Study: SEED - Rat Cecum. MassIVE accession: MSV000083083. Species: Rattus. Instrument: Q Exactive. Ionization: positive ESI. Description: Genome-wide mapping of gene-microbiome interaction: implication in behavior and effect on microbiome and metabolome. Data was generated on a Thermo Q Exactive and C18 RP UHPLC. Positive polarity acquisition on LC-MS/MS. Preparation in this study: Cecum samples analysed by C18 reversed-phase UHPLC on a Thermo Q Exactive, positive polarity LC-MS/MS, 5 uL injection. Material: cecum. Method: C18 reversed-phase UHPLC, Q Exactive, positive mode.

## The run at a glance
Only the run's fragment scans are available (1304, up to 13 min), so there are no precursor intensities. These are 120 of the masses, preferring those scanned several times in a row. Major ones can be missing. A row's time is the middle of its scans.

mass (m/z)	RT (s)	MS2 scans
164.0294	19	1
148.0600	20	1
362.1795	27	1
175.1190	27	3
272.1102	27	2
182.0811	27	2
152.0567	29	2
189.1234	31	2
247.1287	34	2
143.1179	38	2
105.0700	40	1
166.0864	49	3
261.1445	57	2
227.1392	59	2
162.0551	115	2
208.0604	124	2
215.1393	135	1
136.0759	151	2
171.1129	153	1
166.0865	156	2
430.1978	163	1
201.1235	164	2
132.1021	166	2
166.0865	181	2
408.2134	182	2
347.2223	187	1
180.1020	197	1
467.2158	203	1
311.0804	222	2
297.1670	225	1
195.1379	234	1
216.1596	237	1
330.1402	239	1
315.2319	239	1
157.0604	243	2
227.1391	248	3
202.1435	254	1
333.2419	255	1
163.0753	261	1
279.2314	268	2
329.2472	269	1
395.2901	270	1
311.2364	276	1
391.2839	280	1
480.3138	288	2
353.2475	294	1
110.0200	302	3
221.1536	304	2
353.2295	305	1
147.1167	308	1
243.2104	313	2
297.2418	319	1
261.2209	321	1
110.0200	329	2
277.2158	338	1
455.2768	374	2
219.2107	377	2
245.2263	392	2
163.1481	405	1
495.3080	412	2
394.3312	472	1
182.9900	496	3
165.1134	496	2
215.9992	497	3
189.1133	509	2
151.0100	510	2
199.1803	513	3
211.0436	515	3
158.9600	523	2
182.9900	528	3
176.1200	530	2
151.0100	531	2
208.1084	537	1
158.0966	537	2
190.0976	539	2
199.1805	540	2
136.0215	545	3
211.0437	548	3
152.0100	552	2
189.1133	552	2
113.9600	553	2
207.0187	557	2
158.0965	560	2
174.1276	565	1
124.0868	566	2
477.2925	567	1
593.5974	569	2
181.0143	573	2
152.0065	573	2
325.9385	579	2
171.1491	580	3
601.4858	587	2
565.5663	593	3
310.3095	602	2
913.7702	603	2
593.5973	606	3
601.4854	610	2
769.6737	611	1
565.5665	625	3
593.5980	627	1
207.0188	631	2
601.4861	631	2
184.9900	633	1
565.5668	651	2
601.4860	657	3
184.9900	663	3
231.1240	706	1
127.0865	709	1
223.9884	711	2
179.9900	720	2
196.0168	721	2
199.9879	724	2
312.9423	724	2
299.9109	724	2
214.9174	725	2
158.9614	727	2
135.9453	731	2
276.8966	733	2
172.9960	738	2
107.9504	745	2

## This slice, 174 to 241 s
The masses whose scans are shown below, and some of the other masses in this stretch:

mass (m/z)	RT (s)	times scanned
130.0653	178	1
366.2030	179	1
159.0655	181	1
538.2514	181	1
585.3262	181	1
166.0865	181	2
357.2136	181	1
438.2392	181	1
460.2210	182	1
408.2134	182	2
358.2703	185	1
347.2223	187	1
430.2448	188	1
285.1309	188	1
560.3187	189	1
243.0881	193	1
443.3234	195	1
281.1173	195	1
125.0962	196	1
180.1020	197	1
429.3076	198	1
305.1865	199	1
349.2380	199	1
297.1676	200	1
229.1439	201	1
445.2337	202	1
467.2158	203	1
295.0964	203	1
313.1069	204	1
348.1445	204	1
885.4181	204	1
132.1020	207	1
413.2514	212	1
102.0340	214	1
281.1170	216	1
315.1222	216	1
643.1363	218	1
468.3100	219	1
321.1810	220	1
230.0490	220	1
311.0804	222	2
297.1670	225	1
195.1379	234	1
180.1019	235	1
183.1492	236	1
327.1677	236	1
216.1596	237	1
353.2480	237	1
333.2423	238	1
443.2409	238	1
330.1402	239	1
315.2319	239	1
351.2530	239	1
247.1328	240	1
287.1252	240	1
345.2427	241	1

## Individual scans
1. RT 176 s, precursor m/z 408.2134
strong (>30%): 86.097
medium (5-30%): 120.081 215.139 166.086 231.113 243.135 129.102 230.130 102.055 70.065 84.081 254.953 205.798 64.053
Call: Assigned ions: 243.135 C11H19N2O4+, 231.113 C13H15N2O2+, 215.139 C10H19N2O3+, 166.086 C9H12NO2+, 120.081 C8H10N+, 86.097 C5H12N+. [M+H]+ of C20H29N3O6; a weak lead is Ile-Glu-Phe, CCC(C)C(N)C(=O)NC(CCC(=O)O)C(=O)NC(Cc1ccccc1)C(=O)O or something close to it. Estimated probability 0.52.
Chance of each structure for C20H29N3O6 [M+H]+:
  Ile-Glu-Phe, CCC(C)C(N)C(=O)NC(CCC(=O)O)C(=O)NC(Cc1ccccc1)C(=O)O 34%
  Leu-Glu-Phe, CC(C)CC(N)C(=O)NC(CCC(=O)O)C(=O)NC(Cc1ccccc1)C(=O)O 9%
  Glu-Ile-Phe, CCC(C)C(NC(=O)C(N)CCC(=O)O)C(=O)NC(Cc1ccccc1)C(=O)O 4%
  none of these 53%

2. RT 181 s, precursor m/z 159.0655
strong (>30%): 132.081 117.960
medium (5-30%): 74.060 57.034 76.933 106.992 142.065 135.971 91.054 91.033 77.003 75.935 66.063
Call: Ion formula probably C7H11O4+. A better scan would help confirm this.

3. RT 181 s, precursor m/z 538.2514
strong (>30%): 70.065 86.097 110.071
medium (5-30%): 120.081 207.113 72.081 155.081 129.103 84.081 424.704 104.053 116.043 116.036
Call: Likely formula C24H35N5O9 ([M+H]+, ion C24H36N5O9+). Estimated probability 0.87. Class: Polypeptides. A better scan would help confirm this.
Chance of each structure for C24H35N5O9 [M+H]+:
  CC(C)CC(NC(=O)C(CC(=O)O)NC(=O)CNC(=O)C(Cc1ccccc1)NC(=O)C(N)CO)C(=O)O (in silico) 8%
  CCC(C)C(NC(=O)C(CC(=O)O)NC(=O)CNC(=O)C(Cc1ccccc1)NC(=O)C(N)CO)C(=O)O (in silico) 3%
  none of these 89%

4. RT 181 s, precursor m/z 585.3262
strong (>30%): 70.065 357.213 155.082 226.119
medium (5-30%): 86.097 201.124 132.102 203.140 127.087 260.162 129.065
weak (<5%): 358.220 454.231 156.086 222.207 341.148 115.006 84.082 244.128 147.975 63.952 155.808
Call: Peaks explained: 226.119 C10H16N3O3+, 155.082 C7H11N2O2+, 86.097 C5H12N+, 70.065 C4H8N+. Likely formula C26H44N6O9 ([M+H]+, ion C26H45N6O9+). Estimated probability 0.90. Class: Polypeptides.

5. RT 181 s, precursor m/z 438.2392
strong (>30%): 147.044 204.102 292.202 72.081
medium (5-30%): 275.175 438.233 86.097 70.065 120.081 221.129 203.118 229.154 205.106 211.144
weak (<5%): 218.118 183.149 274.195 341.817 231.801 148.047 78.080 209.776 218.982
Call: Fragments: 204.102 C12H14NO2+, 147.044 C9H7O2+. [M+H]+ of C25H31N3O4. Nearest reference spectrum Dicoumaroyl Spermidine, O=C(C=Cc1ccc(O)cc1)NCCCCNCCCNC(=O)C=Cc1ccc(O)cc1; the fit is partial, so an isomer is as likely.

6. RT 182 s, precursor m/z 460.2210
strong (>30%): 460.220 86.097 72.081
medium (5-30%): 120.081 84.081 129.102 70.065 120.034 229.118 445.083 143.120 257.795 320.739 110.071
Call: Appears at about the same time as scan 5, and together they fit one molecule, C25H31N3O4, as [M+H]+ there and [M+Na]+ here. The ion is then C25H31N3NaO4+.
Chance of each structure for C25H31N3O4 [M+Na]+:
  Dicoumaroyl Spermidine, O=C(C=Cc1ccc(O)cc1)NCCCCNCCCNC(=O)C=Cc1ccc(O)cc1 10%
  O=C1CC(c2ccc(O)cc2)NCCCN(C(=O)C=Cc2ccc(O)cc2)CCCCN1 9%
  Lunarine, O=C1CCC23C=CC(=O)NCCCCNCCCNC(=O)C=Cc4ccc(c2c4)OC3C1 6%
  none of these 75%

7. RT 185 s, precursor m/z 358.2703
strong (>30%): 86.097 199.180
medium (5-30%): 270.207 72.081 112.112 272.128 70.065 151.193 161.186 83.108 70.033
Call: Assigned product ions: 199.180 C11H23N2O+, 86.097 C5H12N+. Likely formula C18H35N3O4 ([M+H]+, ion C18H36N3O4+). Estimated probability 0.93.
Chance of each structure for C18H35N3O4 [M+H]+:
  Leu-leu-leu, CC(C)CC(N)C(=O)NC(CC(C)C)C(=O)NC(CC(C)C)C(=O)O 15%
  Ile-Ile-Ile, CCC(C)C(N)C(=O)NC(C(=O)NC(C(=O)O)C(C)CC)C(C)CC 4%
  none of these 81%

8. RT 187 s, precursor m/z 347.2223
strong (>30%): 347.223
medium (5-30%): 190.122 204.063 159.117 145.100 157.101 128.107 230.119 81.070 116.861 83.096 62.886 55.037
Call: Ion formula C21H31O4+; adduct and structure open. A better scan would help confirm this.

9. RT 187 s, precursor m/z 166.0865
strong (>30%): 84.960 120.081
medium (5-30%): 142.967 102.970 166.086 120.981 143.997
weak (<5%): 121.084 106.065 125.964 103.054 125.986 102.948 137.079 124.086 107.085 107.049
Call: Mass differences fit CH2O2 to 120.081. Ion formula C9H12NO2+; adduct and structure open. Some main peaks are unassigned, so the spectrum may be mixed.

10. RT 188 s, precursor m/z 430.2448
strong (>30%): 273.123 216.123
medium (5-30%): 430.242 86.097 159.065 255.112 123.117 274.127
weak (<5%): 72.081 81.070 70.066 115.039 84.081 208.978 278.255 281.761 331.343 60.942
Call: Ion formula probably C21H36NO8+. A better scan would help confirm this.

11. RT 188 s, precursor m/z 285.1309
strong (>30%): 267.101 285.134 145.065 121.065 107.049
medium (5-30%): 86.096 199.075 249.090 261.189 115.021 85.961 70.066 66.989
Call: Likely calcium adduct ion: CaC12H25N2OS+. Estimated probability 0.51.

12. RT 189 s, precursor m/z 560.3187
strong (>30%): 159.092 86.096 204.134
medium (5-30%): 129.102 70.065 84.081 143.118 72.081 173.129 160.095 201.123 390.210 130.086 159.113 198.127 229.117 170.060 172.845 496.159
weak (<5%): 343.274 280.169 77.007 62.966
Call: Low-mass fragments fit 159.092 C10H11N2+, 129.102 C6H13N2O+, 86.096 C5H12N+, 84.081 C5H10N+, 70.065 C4H8N+. No formula scored well. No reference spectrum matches.

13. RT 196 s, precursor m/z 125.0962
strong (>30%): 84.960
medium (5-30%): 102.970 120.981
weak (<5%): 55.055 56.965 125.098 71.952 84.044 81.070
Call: Ion formula probably C8H13O+. A better scan would help confirm this. Some main peaks are unassigned, so the spectrum may be mixed.

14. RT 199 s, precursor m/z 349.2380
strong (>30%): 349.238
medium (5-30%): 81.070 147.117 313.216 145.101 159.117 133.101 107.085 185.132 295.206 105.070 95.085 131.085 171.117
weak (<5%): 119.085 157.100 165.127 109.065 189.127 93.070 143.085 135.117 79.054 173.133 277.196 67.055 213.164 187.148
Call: Mass differences fit 2 H2O to 313.216, 3 H2O to 295.206. Fragments: 147.117 C11H15+, 81.070 C6H9+. Tentatively Alfadolone, CC12CC(=O)C3C(CCC4CC(O)CCC43C)C1CCC2C(=O)CO (C21H32O4, [M+H]+). Estimated probability 0.65.
Chance of each structure for C21H32O4 [M+H]+:
  Alfadolone, CC12CC(=O)C3C(CCC4CC(O)CCC43C)C1CCC2C(=O)CO 65%
  17alpha,21-Dihydroxypregnenolone, CC12CCC(O)CC1=CCC1C2CCC2(C)C1CCC2(O)C(=O)CO 8%
  CC12CC(O)C3C(CCC4=CCCC(O)C43C)C1CCC2C(=O)CO 5%
  CC(=O)C1=CCC2C3CCC4CC(O)CCC4(C)C3C(O)C(O)C12C 4%
  none of these 18%

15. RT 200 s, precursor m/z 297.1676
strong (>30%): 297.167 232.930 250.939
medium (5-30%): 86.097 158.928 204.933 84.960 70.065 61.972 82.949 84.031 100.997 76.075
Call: Likely inorganic or metal-containing ion. Estimated probability 0.80.

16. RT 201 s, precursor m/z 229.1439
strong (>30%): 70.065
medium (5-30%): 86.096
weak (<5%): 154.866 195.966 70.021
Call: Low-mass fragments fit 86.096 C5H12N+, 70.065 C4H8N+. Formula candidates: C13H17N4+, score 0.15. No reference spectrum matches.

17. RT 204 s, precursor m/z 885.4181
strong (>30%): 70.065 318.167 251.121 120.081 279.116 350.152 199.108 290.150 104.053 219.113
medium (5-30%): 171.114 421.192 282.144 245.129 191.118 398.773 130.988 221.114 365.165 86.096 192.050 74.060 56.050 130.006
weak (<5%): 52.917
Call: Low-mass fragments fit 120.081 C8H10N+, 86.096 C5H12N+, 74.060 C3H8NO+, 70.065 C4H8N+. No formula scored well. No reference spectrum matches.

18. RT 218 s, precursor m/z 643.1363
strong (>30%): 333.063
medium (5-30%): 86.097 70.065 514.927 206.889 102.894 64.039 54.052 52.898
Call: [2M+Na]+ of C12H14N4O4S, probably Sulfadimethoxine, COc1cc(NS(=O)(=O)c2ccc(N)cc2)nc(OC)n1. Estimated probability 0.73. Class: Benzene and substituted derivatives. This ion alone may not settle the call.

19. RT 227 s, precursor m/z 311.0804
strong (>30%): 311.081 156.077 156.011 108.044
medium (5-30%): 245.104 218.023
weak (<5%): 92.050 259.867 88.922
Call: Appears at about the same time as scan 18, and together they fit one molecule, C12H14N4O4S, as [2M+Na]+ there and [M+H]+ here. Assigned product ions: 245.104 C12H13N4O2+, 218.023 C6H8N3O4S+, 156.077 C6H10N3O2+, 156.011 C6H6NO2S+, 108.044 C6H6NO+. C12H14N4O4S, seen as [M+H]+. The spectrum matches Sulfadimethoxine, COc1cc(NS(=O)(=O)c2ccc(N)cc2)nc(OC)n1 (MSI level 2).

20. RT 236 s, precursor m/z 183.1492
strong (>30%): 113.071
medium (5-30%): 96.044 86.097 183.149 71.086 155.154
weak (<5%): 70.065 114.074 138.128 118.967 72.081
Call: Assigned product ions: 113.071 C5H9N2O+, 96.044 C5H6NO+, 86.097 C5H12N+. Ion formula C10H19N2O+; adduct and structure open. Estimated probability 1.00.

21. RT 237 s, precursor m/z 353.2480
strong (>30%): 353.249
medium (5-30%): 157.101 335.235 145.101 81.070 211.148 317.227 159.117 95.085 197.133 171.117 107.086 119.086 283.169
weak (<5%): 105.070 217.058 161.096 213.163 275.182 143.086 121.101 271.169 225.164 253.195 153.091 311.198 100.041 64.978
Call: Fragments: 335.235 C24H31O+, 157.101 C12H13+, 145.101 C11H13+, 81.070 C6H9+. Ion formula probably C24H33O2+. Estimated probability 0.87.

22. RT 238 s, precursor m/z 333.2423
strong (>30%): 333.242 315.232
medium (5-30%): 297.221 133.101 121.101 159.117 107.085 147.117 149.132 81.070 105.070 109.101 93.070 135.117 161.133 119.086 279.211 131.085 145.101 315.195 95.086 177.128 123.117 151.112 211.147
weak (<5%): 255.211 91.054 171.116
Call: Fragments: 315.232 C21H31O2+, 297.221 C21H29O+, 159.117 C12H15+, 133.101 C10H13+, 121.101 C9H13+, 107.085 C8H11+. Ion formula C21H33O3+; adduct and structure open. Estimated probability 1.00. Class: Steroids and steroid derivatives.

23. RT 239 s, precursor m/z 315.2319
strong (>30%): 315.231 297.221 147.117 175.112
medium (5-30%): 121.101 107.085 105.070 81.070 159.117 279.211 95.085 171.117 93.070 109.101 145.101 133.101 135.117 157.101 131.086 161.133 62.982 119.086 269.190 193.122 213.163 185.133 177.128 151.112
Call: Fragments: 297.221 C21H29O+, 175.112 C12H15O+, 147.117 C11H15+, 121.101 C9H13+. Ion formula C21H31O2+; adduct and structure open. Estimated probability 1.00.

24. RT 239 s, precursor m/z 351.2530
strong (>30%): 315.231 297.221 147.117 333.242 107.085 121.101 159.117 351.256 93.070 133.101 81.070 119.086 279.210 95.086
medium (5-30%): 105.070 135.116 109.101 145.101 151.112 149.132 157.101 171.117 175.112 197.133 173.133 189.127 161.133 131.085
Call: Assigned ions: 333.242 C21H33O3+, 315.231 C21H31O2+, 297.221 C21H29O+, 147.117 C11H15+, 121.101 C9H13+, 107.085 C8H11+. Level 3: related to the [M+H-H2O]+ ion of aphidicolin, CC1(CO)C(O)CCC2(C)C1CCC1CC3CC12CCC3(O)CO, with +CH2O (+30.0106 Da). Ion formula C21H35O4+. The formula is firmer than the structure.

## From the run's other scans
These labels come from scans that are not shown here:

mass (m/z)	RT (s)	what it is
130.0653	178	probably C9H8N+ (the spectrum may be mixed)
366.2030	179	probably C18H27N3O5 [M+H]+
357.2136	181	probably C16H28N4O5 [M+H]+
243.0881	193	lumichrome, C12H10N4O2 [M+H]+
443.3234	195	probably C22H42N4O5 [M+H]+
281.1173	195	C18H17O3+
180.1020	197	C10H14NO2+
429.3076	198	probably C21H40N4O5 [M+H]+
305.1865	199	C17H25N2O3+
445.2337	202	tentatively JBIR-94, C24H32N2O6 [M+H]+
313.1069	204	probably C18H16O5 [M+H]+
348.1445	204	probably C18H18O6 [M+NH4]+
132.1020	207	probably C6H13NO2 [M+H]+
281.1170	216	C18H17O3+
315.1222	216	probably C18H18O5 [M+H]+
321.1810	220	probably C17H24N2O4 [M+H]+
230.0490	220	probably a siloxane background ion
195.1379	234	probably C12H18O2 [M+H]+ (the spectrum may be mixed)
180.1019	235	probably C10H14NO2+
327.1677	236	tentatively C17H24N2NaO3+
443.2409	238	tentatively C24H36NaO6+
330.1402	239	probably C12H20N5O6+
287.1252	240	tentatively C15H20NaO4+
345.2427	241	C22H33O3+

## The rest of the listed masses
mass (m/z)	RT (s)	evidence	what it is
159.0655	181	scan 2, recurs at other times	tentatively C7H11O4+ (perhaps background, or a peak's tail)
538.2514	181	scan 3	probably C24H35N5O9 [M+H]+
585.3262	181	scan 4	probably C26H44N6O9 [M+H]+
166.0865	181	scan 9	probably C9H12NO2+ (the spectrum may be mixed)
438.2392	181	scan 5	tentatively Dicoumaroyl Spermidine or an isomer, C25H31N3O4 [M+H]+
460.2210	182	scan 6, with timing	probably [M+Na]+ of the molecule that gives 438.2392 (tentatively Dicoumaroyl Spermidine or an isomer)
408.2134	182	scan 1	tentatively Ile-Glu-Phe or an isomer, C20H29N3O6 [M+H]+
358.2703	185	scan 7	probably C18H35N3O4 [M+H]+
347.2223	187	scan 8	probably C21H31O4+
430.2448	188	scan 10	tentatively C21H36NO8+
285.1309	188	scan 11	probably a calcium adduct ion
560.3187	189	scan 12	unlabelled
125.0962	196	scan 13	tentatively C8H13O+ (the spectrum may be mixed)
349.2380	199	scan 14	tentatively Alfadolone, C21H32O4 [M+H]+
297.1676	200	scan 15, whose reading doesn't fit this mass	unlabelled
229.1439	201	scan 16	unlabelled
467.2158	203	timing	probably [M+Na]+ of the molecule that gives 445.2337 (tentatively JBIR-94)
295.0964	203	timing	probably [M+H-H2O]+ of the molecule that gives 313.1069 (C18H16O5)
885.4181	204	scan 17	unlabelled
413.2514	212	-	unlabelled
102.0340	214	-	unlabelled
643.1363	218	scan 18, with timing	probably [2M+Na]+ of the molecule that gives 311.0804 (putatively Sulfadimethoxine), often an added standard
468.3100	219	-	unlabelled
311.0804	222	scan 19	putatively Sulfadimethoxine, C12H14N4O4S [M+H]+, often an added standard
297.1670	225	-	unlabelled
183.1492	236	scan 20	C10H19N2O+
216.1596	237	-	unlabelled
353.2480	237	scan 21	tentatively C24H33O2+
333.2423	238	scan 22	C21H33O3+
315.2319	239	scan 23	C21H31O2+
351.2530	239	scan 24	C21H35O4+
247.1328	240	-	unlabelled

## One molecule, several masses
- At 181 s, 2 masses probably come from one molecule, tentatively Dicoumaroyl Spermidine or an isomer (C25H31N3O4): 438.2392 [M+H]+ and 460.2210 [M+Na]+.
- At 202 s, 2 masses probably come from one molecule, tentatively JBIR-94 (C24H32N2O6): 445.2337 [M+H]+ and 467.2158 [M+Na]+.
- At 204 s, 2 masses probably come from one molecule, C18H16O5: 313.1069 [M+H]+ and 295.0964 [M+H-H2O]+.
- At 222 s, 2 masses probably come from one molecule, putatively Sulfadimethoxine (C12H14N4O4S), often an added standard: 311.0804 [M+H]+ and 643.1363 [2M+Na]+.